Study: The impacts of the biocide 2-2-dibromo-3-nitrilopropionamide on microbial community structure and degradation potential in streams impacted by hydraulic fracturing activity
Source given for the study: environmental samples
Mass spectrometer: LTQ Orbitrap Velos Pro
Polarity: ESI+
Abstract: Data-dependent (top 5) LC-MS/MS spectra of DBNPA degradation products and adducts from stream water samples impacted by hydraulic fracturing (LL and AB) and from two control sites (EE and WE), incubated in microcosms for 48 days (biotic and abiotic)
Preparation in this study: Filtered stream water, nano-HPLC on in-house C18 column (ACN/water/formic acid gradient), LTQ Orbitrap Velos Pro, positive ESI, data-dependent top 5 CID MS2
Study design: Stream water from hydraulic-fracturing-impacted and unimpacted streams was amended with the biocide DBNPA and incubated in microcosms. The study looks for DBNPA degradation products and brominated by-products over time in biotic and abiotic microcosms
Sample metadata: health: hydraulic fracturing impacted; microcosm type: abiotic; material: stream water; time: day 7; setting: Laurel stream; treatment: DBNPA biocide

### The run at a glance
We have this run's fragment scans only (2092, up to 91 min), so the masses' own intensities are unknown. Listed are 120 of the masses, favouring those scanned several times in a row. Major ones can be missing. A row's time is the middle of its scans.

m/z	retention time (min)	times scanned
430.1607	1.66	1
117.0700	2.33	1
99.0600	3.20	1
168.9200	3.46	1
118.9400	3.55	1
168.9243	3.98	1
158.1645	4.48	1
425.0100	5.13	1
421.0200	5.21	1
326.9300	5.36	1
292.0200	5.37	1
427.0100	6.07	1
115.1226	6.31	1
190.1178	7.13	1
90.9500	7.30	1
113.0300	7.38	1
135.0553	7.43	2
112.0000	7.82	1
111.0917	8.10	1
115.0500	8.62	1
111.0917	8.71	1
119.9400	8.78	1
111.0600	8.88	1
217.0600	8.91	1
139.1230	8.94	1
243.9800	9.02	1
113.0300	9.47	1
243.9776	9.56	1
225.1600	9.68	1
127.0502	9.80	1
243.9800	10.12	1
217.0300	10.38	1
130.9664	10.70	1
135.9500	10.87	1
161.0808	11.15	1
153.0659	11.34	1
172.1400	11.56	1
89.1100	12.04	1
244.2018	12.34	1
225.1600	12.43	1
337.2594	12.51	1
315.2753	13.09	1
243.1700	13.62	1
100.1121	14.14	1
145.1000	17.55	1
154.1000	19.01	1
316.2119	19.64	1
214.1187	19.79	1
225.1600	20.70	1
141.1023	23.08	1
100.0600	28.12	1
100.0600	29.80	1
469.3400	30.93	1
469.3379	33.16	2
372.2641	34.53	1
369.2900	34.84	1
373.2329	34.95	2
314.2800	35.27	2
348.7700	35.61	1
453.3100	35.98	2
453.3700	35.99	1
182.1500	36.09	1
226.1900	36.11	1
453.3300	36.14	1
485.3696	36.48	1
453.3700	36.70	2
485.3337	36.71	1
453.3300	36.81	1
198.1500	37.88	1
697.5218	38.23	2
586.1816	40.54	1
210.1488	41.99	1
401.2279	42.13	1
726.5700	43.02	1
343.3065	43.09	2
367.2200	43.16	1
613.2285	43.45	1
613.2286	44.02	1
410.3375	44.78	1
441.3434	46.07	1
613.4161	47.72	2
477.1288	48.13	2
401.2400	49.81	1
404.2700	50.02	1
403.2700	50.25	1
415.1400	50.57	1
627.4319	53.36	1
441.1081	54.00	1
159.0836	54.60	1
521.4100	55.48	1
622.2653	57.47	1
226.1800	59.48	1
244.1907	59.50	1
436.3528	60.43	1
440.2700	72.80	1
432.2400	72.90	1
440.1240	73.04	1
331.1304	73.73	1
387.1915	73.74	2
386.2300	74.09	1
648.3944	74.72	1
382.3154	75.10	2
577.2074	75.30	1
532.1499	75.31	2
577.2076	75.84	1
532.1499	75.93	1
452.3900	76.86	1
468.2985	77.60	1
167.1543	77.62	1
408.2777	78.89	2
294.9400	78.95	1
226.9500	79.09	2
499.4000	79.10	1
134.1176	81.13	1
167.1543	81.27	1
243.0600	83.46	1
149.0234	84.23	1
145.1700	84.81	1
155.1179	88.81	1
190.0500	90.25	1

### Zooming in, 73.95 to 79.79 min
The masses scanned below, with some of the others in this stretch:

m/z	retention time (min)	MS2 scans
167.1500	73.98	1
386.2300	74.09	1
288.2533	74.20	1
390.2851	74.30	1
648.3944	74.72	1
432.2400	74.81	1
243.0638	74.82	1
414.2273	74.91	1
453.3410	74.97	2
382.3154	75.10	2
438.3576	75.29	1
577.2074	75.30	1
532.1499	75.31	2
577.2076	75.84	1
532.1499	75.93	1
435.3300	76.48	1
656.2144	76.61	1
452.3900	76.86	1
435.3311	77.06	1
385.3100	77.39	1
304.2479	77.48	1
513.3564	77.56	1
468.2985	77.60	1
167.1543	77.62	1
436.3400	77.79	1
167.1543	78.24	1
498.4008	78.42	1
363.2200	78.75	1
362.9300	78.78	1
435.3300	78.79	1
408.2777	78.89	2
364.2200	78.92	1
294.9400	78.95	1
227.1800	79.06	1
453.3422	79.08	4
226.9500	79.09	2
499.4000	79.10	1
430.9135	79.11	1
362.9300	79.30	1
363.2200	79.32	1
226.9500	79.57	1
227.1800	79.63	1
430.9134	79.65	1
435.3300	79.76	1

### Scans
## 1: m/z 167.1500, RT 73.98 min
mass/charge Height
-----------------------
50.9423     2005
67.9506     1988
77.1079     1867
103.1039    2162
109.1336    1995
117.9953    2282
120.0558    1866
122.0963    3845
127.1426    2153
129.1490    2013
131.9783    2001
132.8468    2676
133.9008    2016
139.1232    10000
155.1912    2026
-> No formula scored well. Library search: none.

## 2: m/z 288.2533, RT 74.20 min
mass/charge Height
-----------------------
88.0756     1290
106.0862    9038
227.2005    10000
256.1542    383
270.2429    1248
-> [M+H]+ of C16H33NO3; probably Lauryl diethanolamide, CCCCCCCCCCCC(=O)N(CCO)CCO or a near isomer. Estimated probability 0.83. Likely class: Fatty Acyls.
Annotated peaks: m/z 88.0756 C4H10NO+; m/z 106.0862 C4H12NO2+; m/z 227.2005 C14H27O2+ loss of C2H7NO; m/z 270.2429 C16H32NO2+ loss of H2O
Possible structures for C16H33NO3 [M+H]+ (probability): 0.43 Lauryl diethanolamide, CCCCCCCCCCCC(=O)N(CCO)CCO; 0.57 something else

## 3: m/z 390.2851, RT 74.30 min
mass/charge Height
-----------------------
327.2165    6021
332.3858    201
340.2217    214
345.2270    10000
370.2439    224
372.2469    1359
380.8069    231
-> Mass differences fit C2H7N to 345.2270. Ranked ion formulas (unconfirmed): C20H40NO6+ 0.33. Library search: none.

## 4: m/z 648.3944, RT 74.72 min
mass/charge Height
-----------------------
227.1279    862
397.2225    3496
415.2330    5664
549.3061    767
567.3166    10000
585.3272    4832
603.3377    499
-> Ranked ion formulas (unconfirmed): C32H58NO12+ 0.22. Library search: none.

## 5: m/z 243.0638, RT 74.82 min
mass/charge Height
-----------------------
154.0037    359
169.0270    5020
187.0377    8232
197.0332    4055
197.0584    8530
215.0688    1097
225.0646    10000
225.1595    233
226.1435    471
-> Mass differences fit CO to 215.0688, CH2O2 to 197.0584. No formula scored well. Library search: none.

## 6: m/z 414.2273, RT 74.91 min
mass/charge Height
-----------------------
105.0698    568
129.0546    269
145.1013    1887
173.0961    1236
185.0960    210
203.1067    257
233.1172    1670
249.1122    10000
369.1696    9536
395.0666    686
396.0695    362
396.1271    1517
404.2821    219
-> Mass differences fit C2H7N to 369.1696. Low-mass fragments fit 145.1013 C11H13+, 105.0698 C8H9+. Ranked ion formulas (unconfirmed): C24H32NO5+ 0.40. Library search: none.

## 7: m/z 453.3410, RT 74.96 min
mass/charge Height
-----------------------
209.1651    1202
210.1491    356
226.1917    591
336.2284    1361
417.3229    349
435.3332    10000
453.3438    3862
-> [M+H]+ of C24H44N4O4; best candidate, uncertain: O=C1CCCCC(=O)NCCCCCCNC(=O)CCCCC(=O)NCCCCCCN1. Estimated probability 0.64. Likely class: Lactams.
Annotated peaks: m/z 209.1651 C12H21N2O+; m/z 226.1917 C12H24N3O+; m/z 336.2284 C18H30N3O3+; m/z 435.3332 C24H43N4O3+ loss of H2O; m/z 453.3438 precursor
Possible structures for C24H44N4O4 [M+H]+ (probability): 0.64 O=C1CCCCC(=O)NCCCCCCNC(=O)CCCCC(=O)NCCCCCCN1; 0.08 O=C1CCCCCNC(=O)CCCCCNC(=O)CCCCCNC(=O)CCCCCN1; 0.28 something else

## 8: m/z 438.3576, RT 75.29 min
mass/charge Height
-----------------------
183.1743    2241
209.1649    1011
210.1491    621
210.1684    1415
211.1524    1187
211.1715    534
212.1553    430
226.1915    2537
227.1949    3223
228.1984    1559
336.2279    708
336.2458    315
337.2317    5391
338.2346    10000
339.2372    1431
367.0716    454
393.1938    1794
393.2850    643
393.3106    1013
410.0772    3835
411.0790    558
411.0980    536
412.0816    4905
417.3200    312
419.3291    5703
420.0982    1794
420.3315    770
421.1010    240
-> Best ion formula, uncertain: C26H48NO4+. This scan alone may not settle the call. Some main peaks are unassigned, so the spectrum may be mixed.

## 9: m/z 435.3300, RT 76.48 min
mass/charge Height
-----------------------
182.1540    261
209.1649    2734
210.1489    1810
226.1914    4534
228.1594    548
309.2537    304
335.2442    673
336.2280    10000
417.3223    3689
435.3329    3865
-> Ranked ion formulas (unconfirmed): C24H43N4O3+ 0.57. If right, neutral C24H42N4O3, [M+H]+. Under C24H43N4O3+: fragment formulas: 417.3223 C24H41N4O2+, 336.2280 C18H30N3O3+, 335.2442 C18H31N4O2+, 228.1594 C12H22NO3+, 226.1914 C12H24N3O+, 210.1489 C12H20NO2+, 209.1649 C12H21N2O+. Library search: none.

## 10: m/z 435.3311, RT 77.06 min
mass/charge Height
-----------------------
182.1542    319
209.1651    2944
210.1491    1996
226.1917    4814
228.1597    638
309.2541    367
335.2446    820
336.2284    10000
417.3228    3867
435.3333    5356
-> Best ion formula, uncertain: C24H43N4O3+. This ion alone may not settle the call. Estimated probability 0.56.
Annotated peaks: m/z 209.1651 C12H21N2O+; m/z 210.1491 C12H20NO2+; m/z 226.1917 C12H24N3O+; m/z 228.1597 C12H22NO3+; m/z 335.2446 C18H31N4O2+; m/z 336.2284 C18H30N3O3+ loss of C6H13N; m/z 417.3228 C24H41N4O2+ loss of H2O; m/z 435.3333 precursor

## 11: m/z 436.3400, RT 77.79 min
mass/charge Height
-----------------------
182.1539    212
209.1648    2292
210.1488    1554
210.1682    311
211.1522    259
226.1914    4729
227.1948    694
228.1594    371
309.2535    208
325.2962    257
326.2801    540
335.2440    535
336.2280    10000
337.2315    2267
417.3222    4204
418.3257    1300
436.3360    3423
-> Ranked ion formulas (unconfirmed): C26H46NO4+ 0.76. If right, neutral C26H45NO4, [M+H]+. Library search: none.

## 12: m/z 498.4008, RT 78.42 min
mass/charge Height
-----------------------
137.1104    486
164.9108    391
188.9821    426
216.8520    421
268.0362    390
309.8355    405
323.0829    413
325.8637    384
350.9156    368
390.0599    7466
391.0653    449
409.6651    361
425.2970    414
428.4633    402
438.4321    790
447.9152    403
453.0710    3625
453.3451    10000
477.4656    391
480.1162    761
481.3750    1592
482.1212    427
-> Mass differences fit NH3 to 481.3750, C2H7N to 453.3451. No formula scored well. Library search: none.

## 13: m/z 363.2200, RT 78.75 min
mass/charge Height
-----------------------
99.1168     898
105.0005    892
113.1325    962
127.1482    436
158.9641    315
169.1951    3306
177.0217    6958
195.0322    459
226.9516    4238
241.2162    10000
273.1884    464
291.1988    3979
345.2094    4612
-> Mass differences fit H2O to 345.2094. Low-mass fragments fit 169.1951 C12H25+, 113.1325 C8H17+, 99.1168 C7H15+. Ranked ion formulas (unconfirmed): C18H35O5S+ 0.38. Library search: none.

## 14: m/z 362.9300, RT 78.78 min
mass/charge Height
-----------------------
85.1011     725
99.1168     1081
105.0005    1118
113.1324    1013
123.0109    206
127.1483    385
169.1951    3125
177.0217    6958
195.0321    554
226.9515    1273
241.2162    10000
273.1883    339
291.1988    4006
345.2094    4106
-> Low-mass fragments fit 113.1324 C8H17+, 99.1168 C7H15+, 85.1011 C6H13+. No formula scored well. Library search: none.

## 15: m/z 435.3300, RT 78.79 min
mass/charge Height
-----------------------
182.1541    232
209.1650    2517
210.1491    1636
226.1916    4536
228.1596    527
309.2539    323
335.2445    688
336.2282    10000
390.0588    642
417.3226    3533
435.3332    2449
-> Ranked ion formulas (unconfirmed): C23H47O7+ 0.75. If right, neutral C23H46O7, [M+H]+. Under C23H47O7+: fragments: 417.3226 C23H45O6+, 335.2445 C17H35O6+. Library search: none.

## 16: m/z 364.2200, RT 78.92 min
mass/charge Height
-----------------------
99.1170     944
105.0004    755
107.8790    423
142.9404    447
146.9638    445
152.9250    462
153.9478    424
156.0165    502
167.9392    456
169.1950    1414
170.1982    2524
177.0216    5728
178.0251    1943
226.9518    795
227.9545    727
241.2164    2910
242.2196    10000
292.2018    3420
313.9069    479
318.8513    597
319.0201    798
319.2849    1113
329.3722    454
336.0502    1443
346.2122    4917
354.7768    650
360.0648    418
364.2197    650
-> Low-mass fragments fit 169.1950 C12H25+, 99.1170 C7H15+. No formula scored well. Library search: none.

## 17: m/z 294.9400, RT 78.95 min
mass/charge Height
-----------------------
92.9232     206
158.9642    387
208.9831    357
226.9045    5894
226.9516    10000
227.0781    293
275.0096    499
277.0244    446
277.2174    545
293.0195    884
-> Reads as salt cluster ion. Estimated probability 0.80.

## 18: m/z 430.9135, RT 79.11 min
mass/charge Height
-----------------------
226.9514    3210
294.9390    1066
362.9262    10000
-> Reads as salt cluster ion. Estimated probability 0.80.

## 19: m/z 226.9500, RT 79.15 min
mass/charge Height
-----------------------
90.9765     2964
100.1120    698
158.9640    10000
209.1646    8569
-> Reads as salt cluster ion. This scan alone may not settle the call. Estimated probability 0.57.

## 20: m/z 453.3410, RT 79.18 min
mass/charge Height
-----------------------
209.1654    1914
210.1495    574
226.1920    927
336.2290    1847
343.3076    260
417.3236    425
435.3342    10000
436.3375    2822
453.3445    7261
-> [M+H]+ of C24H44N4O4; best candidate, uncertain: O=C1CCCCC(=O)NCCCCCCNC(=O)CCCCC(=O)NCCCCCCN1. Estimated probability 0.65. Likely class: Lactams.
Annotated peaks: m/z 209.1654 C12H21N2O+; m/z 210.1495 C12H20NO2+; m/z 226.1920 C12H24N3O+; m/z 336.2290 C18H30N3O3+; m/z 417.3236 C24H41N4O2+ loss of 2 H2O; m/z 435.3342 C24H43N4O3+ loss of H2O; m/z 453.3445 precursor
Possible structures for C24H44N4O4 [M+H]+ (probability): 0.65 O=C1CCCCC(=O)NCCCCCCNC(=O)CCCCC(=O)NCCCCCCN1; 0.08 O=C1CCCCCNC(=O)CCCCCNC(=O)CCCCCNC(=O)CCCCCN1; 0.27 something else

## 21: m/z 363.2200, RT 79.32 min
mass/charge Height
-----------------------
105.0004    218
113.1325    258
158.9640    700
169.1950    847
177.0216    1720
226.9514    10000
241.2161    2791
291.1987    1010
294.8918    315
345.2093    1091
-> Mass differences fit H2O to 345.2093. Low-mass fragments fit 169.1950 C12H25+. No formula scored well. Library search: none.

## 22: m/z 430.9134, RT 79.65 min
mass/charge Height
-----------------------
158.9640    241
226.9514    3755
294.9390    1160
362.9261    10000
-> Reads as salt cluster ion. Estimated probability 0.80.

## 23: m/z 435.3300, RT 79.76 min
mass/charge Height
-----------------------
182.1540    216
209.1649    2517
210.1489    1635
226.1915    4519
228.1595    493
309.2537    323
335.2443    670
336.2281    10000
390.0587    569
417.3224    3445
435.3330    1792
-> Ranked ion formulas (unconfirmed): C24H43N4O3+ 0.55. If right, neutral C24H42N4O3, [M+H]+. Under C24H43N4O3+: assigned ions: 417.3224 C24H41N4O2+, 336.2281 C18H30N3O3+, 335.2443 C18H31N4O2+, 228.1595 C12H22NO3+, 226.1915 C12H24N3O+, 210.1489 C12H20NO2+, 209.1649 C12H21N2O+. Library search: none.

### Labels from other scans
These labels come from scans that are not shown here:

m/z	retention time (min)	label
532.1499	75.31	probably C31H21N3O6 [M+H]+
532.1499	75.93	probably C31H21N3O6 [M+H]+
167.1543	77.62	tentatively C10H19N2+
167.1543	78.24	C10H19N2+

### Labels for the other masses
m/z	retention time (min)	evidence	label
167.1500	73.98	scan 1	unknown
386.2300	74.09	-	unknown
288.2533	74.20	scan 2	likely Lauryl diethanolamide or an isomer, C16H33NO3 [M+H]+, usually a lab contaminant
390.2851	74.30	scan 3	unknown
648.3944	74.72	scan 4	unknown
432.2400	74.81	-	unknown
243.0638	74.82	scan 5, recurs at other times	unknown (perhaps background, or a peak's tail)
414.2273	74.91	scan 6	unknown
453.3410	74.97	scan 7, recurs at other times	tentatively O=C1CCCCC(=O)NCCCCCCNC(=O)CCCCC(=O)NCCCCCCN1, C24H44N4O4 [M+H]+, usually a lab contaminant (perhaps background, or a peak's tail)
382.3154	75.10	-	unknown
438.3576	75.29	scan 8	tentatively C26H48NO4+ (the spectrum may be mixed)
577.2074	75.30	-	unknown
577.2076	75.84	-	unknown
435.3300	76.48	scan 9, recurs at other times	unknown (perhaps background, or a peak's tail)
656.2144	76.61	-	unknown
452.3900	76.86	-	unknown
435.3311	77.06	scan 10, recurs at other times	tentatively C24H43N4O3+ (perhaps background, or a peak's tail)
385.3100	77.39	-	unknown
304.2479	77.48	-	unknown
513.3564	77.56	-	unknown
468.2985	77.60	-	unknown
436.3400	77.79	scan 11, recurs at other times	unknown (perhaps background, or a peak's tail)
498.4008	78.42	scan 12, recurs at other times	unknown (perhaps background, or a peak's tail)
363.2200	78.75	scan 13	unknown
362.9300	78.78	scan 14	unknown
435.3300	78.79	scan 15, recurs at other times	unknown (perhaps background, or a peak's tail)
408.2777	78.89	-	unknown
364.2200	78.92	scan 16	unknown
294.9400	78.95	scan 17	probably a salt cluster ion
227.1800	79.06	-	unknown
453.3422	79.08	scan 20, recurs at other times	tentatively O=C1CCCCC(=O)NCCCCCCNC(=O)CCCCC(=O)NCCCCCCN1, C24H44N4O4 [M+H]+, usually a lab contaminant (perhaps background, or a peak's tail)
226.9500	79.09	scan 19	probably a salt cluster ion
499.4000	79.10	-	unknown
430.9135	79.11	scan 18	probably a salt cluster ion
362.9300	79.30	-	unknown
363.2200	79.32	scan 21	unknown
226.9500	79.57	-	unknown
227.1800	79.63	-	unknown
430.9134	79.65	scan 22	probably a salt cluster ion
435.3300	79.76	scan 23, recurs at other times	unknown (perhaps background, or a peak's tail)